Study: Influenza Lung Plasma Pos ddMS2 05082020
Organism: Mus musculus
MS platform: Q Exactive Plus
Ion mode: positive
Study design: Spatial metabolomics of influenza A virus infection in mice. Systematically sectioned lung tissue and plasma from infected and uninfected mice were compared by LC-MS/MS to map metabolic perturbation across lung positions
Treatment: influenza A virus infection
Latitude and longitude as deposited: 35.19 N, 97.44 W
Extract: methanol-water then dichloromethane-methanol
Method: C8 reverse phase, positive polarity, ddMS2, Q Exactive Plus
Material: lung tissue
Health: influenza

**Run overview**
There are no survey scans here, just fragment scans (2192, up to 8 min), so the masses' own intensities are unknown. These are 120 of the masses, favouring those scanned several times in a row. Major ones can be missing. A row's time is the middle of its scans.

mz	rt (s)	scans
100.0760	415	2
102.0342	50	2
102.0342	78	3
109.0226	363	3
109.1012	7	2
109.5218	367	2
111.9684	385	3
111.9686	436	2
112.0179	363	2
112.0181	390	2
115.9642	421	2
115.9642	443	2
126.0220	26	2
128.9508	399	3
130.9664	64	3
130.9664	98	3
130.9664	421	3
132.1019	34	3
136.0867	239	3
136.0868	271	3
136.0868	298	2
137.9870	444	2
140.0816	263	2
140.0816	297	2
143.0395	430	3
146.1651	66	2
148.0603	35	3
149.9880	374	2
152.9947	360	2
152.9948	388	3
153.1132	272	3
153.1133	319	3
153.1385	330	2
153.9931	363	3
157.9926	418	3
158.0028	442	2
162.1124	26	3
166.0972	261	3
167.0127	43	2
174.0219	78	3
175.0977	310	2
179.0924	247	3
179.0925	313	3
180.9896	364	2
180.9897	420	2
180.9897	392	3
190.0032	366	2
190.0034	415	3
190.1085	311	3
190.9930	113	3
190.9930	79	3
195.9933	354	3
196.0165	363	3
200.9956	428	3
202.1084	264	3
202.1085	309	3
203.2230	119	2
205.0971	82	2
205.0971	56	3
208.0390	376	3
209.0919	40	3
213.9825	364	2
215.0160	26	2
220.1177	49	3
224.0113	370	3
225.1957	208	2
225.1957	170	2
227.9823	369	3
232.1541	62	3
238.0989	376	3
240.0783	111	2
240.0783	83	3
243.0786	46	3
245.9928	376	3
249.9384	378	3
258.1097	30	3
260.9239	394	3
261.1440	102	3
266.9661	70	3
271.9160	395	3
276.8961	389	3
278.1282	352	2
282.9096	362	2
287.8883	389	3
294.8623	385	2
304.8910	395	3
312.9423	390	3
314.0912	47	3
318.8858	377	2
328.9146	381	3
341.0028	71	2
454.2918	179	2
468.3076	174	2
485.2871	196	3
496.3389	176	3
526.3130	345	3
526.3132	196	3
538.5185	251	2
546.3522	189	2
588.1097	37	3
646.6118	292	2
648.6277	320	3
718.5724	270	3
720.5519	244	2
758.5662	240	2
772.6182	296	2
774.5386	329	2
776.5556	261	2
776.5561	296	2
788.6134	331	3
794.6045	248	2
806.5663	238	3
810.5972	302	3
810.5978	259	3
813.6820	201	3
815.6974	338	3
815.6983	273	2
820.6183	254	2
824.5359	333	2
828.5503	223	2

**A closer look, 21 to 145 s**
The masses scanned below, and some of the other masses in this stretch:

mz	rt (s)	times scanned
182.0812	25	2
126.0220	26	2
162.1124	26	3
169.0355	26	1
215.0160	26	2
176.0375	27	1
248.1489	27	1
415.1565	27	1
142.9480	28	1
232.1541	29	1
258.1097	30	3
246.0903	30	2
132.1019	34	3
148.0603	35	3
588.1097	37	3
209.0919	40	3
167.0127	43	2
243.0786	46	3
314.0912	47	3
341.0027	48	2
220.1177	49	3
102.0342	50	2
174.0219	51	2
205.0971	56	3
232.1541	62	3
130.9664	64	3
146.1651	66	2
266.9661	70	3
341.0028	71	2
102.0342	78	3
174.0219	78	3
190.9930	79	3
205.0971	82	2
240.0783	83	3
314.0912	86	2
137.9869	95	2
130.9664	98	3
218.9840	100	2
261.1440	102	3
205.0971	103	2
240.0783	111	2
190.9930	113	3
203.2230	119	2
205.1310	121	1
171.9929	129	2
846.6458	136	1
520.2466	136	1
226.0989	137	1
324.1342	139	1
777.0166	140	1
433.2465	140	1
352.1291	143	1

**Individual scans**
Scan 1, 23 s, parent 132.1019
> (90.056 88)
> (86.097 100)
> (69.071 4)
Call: Tentatively Leucine, CC(C)CC(N)C(=O)O or a related isomer (C6H13NO2, [M+H]+). Confidence 0.55.

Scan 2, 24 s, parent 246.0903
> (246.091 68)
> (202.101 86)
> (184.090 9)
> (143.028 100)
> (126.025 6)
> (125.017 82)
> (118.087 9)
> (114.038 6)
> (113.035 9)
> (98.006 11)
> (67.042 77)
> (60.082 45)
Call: Likely formula C9H16N3O3S ([M]+, ion C9H16N3O3S+). Confidence 0.81.
Candidates, with the chance of each: C[N+](C)(C)C(C(=O)[O-])C(O)c1c[nH]c(=S)[nH]1 as [M+H]+: 0.27; C[N+](C)(C)C(Cc1cnc(SO)[nH]1)C(=O)O as [M]+: 0.21; other: 0.52

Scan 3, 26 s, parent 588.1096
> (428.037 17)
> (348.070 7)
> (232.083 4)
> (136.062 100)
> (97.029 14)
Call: Likely CCOC1OC(COP(=O)(O)OP(=O)(O)OCC2OC(n3cnc4c(N)ncnc43)C(O)C2O)C(O)C1O or a close isomer (C17H27N5O14P2, [M+H]+). Confidence 0.70.

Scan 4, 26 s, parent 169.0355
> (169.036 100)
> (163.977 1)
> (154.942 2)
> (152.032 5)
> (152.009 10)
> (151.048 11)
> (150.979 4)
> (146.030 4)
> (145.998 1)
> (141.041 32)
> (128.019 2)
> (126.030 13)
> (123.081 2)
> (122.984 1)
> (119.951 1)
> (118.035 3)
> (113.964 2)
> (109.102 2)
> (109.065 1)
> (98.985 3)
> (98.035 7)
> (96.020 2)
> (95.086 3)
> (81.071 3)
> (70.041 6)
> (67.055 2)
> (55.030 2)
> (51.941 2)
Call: Likely Uric acid, O=c1[nH]c(=O)c2[nH]c(O)nc2[nH]1 (C5H4N4O3, [M+H]+). Confidence 0.86.
Candidates for C5H4N4O3 [M+H]+, with the chance of each: Uric acid, O=c1[nH]c(=O)c2[nH]c(O)nc2[nH]1: 0.86; 2,4-dihydro-1H-pyrazolo[4,3-d]pyrimidine-3,5,7-trione, O=c1[nH]c(=O)c2[nH][nH]c(=O)c2[nH]1: 0.04; other: 0.10

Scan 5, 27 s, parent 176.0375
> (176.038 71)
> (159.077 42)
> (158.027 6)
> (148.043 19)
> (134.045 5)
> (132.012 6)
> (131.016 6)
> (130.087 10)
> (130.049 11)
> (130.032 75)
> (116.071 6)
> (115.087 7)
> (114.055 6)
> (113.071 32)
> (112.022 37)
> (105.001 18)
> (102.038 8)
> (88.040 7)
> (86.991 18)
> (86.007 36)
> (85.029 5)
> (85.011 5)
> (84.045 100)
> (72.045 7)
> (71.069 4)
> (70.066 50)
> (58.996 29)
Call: Ion formula C6H10NO3S+; adduct and structure open. Confidence 0.99.

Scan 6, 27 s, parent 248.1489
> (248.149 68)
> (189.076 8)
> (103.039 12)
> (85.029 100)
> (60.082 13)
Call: CAR 4:0;O, C11H21NO5, [M+H]+ (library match).

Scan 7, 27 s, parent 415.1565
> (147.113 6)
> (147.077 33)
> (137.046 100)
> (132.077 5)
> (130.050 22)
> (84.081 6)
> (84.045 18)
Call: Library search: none. Ranked ion formulas (unconfirmed): C15H23N6O8+, score 0.43. Fragments with one fitting formula: 147.113 C6H15N2O2+, 147.077 C5H11N2O3+, 130.050 C5H8NO3+, 84.081 C5H10N+, 84.045 C4H6NO+. Possible markers: 84.045 (glutamate or glutamine fragment).

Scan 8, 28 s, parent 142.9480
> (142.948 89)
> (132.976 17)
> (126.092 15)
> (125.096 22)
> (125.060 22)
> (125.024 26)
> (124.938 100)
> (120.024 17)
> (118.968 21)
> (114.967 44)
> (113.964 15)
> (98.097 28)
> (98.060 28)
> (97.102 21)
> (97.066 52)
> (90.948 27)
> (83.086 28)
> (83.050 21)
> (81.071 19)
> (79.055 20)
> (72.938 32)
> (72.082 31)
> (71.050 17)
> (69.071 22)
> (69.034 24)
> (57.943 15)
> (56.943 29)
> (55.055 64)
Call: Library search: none. No confident formula. Losses from the precursor: H2O to 124.938.

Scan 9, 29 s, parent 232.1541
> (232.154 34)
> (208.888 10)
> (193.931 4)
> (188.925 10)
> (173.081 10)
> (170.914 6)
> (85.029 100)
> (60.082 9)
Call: [M+H]+ of CAR 4:0, C11H21NO4 (rule-based lipid annotation).

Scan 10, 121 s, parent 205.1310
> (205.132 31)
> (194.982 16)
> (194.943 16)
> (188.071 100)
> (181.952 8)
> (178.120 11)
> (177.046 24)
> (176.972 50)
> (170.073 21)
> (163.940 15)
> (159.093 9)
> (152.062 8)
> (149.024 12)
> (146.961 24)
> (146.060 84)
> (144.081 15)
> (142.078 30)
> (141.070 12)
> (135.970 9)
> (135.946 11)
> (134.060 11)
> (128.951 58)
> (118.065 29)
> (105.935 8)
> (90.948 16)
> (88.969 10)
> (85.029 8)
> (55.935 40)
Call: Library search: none. No confident formula. Losses from the precursor: HCN to 178.120.

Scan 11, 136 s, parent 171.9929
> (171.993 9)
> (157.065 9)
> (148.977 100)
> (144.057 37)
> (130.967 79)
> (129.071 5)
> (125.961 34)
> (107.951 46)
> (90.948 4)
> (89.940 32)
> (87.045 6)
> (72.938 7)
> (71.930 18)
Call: Reads as inorganic or metal-containing ion. Confidence 0.80.

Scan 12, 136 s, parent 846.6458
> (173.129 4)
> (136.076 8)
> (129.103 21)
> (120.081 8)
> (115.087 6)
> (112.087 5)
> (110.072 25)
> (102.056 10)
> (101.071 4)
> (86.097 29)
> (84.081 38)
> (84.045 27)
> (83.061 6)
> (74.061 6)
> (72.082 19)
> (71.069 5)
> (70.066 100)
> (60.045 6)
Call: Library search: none. No confident formula. Fragments with one fitting formula: 110.072 C5H8N3+, 86.097 C5H12N+, 84.081 C5H10N+, 84.045 C4H6NO+, 70.066 C4H8N+. Possible markers: 110.072 (histidine immonium), 86.097 (leucine or isoleucine immonium), 84.081 (lysine or pipecolate immonium).

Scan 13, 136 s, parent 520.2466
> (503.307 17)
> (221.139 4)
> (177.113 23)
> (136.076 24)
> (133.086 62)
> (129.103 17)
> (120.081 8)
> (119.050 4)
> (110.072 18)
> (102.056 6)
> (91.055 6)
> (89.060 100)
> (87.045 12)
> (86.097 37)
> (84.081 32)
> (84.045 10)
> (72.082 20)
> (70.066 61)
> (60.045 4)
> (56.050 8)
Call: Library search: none. Ranked ion formulas (unconfirmed): C26H38N3O6S+, score 0.21; C20H39N3NaO11+, score 0.16. Fragments with one fitting formula: 133.086 C6H13O3+, 89.060 C4H9O2+, 86.097 C5H12N+, 84.081 C5H10N+, 70.066 C4H8N+. Possible markers: 133.086 (polyethylene glycol unit), 89.060 (polyethylene glycol unit), 86.097 (leucine or isoleucine immonium).

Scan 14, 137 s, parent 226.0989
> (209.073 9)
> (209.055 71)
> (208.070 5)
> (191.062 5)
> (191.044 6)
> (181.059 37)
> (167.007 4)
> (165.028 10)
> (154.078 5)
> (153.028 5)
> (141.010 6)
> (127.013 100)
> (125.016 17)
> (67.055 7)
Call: Best ion formula, uncertain: C12H17ClNO+. This scan alone may not settle the call. Much of the strong signal is not assigned to this ion.

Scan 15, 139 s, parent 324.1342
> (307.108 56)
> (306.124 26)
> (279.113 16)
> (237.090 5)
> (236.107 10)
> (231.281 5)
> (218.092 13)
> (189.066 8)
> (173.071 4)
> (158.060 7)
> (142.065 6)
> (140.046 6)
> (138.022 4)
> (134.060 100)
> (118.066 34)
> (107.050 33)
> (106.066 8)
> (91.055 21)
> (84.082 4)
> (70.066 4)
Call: Best ion formula, uncertain: C18H18N3O3+. Confidence 0.54.

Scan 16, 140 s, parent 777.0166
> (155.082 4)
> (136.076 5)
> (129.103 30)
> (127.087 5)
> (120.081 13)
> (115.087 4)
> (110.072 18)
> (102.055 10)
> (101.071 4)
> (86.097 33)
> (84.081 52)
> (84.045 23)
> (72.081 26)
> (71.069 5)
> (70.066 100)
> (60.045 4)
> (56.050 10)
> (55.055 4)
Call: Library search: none. No confident formula. Fragments with one fitting formula: 86.097 C5H12N+, 84.081 C5H10N+, 84.045 C4H6NO+, 72.081 C4H10N+, 70.066 C4H8N+. Possible markers: 86.097 (leucine or isoleucine immonium), 84.081 (lysine or pipecolate immonium), 84.045 (glutamate or glutamine fragment).

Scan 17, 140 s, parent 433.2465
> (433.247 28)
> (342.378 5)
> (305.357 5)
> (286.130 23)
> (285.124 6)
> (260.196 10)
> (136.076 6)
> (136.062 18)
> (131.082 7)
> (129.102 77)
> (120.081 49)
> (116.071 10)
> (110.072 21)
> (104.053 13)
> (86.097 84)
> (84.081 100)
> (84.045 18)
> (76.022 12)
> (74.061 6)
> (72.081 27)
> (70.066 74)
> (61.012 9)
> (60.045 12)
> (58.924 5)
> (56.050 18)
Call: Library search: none. No confident formula. Fragments with one fitting formula: 120.081 C8H10N+, 86.097 C5H12N+, 84.081 C5H10N+, 72.081 C4H10N+, 70.066 C4H8N+. Possible markers: 120.081 (phenylalanine immonium), 86.097 (leucine or isoleucine immonium), 84.081 (lysine or pipecolate immonium).

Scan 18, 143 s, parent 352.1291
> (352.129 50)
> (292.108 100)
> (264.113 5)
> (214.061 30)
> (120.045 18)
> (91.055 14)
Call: Best ion formula, uncertain: C19H18N3O4+. Confidence 0.56.

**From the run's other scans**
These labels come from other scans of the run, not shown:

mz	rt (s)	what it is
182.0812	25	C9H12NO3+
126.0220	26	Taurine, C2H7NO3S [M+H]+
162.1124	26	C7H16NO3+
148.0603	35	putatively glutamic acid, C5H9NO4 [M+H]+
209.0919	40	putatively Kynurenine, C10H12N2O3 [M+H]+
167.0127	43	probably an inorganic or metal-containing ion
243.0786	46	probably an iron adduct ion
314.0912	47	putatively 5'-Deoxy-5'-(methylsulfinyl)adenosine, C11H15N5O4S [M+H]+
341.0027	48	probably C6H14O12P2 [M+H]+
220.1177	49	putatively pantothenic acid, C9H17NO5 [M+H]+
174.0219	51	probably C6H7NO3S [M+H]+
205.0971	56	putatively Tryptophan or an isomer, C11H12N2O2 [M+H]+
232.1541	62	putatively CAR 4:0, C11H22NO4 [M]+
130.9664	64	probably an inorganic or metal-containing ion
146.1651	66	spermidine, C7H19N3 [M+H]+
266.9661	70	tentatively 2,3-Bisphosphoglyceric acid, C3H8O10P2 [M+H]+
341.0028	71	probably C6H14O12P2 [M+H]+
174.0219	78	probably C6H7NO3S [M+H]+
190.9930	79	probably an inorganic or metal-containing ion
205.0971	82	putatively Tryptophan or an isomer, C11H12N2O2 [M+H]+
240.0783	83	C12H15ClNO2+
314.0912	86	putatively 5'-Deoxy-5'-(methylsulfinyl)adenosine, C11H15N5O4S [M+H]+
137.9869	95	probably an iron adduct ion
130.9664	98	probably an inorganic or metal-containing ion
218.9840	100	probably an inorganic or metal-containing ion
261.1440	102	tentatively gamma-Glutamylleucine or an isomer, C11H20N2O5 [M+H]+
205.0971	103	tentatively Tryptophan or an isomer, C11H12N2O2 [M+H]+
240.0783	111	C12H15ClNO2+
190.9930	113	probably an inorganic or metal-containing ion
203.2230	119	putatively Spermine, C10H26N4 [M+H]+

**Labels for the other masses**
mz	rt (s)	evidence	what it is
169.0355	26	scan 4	likely Uric acid, C5H4N4O3 [M+H]+
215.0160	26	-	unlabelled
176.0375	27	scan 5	C6H10NO3S+
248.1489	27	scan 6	putatively CAR 4:0;O, C11H21NO5 [M+H]+
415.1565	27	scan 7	unlabelled
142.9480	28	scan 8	unlabelled
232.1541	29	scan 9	CAR 4:0, C11H21NO4 [M+H]+
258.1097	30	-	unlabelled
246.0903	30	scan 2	probably C9H16N3O3S [M]+
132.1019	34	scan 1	tentatively Leucine or an isomer, C6H13NO2 [M+H]+
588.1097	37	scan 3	likely CCOC1OC(COP(=O)(O)OP(=O)(O)OCC2OC(n3cnc4c(N)ncnc43)C(O)C2O)C(O)C1O or an isomer, C17H27N5O14P2 [M+H]+
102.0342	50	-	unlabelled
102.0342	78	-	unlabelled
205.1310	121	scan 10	unlabelled
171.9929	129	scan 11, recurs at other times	probably an inorganic or metal-containing ion (perhaps background, or a peak's tail)
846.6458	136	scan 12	unlabelled
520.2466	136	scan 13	unlabelled
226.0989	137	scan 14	tentatively C12H17ClNO+ (the spectrum may be mixed)
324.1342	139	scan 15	tentatively C18H18N3O3+
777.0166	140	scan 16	unlabelled
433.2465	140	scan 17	unlabelled
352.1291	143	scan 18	tentatively C19H18N3O4+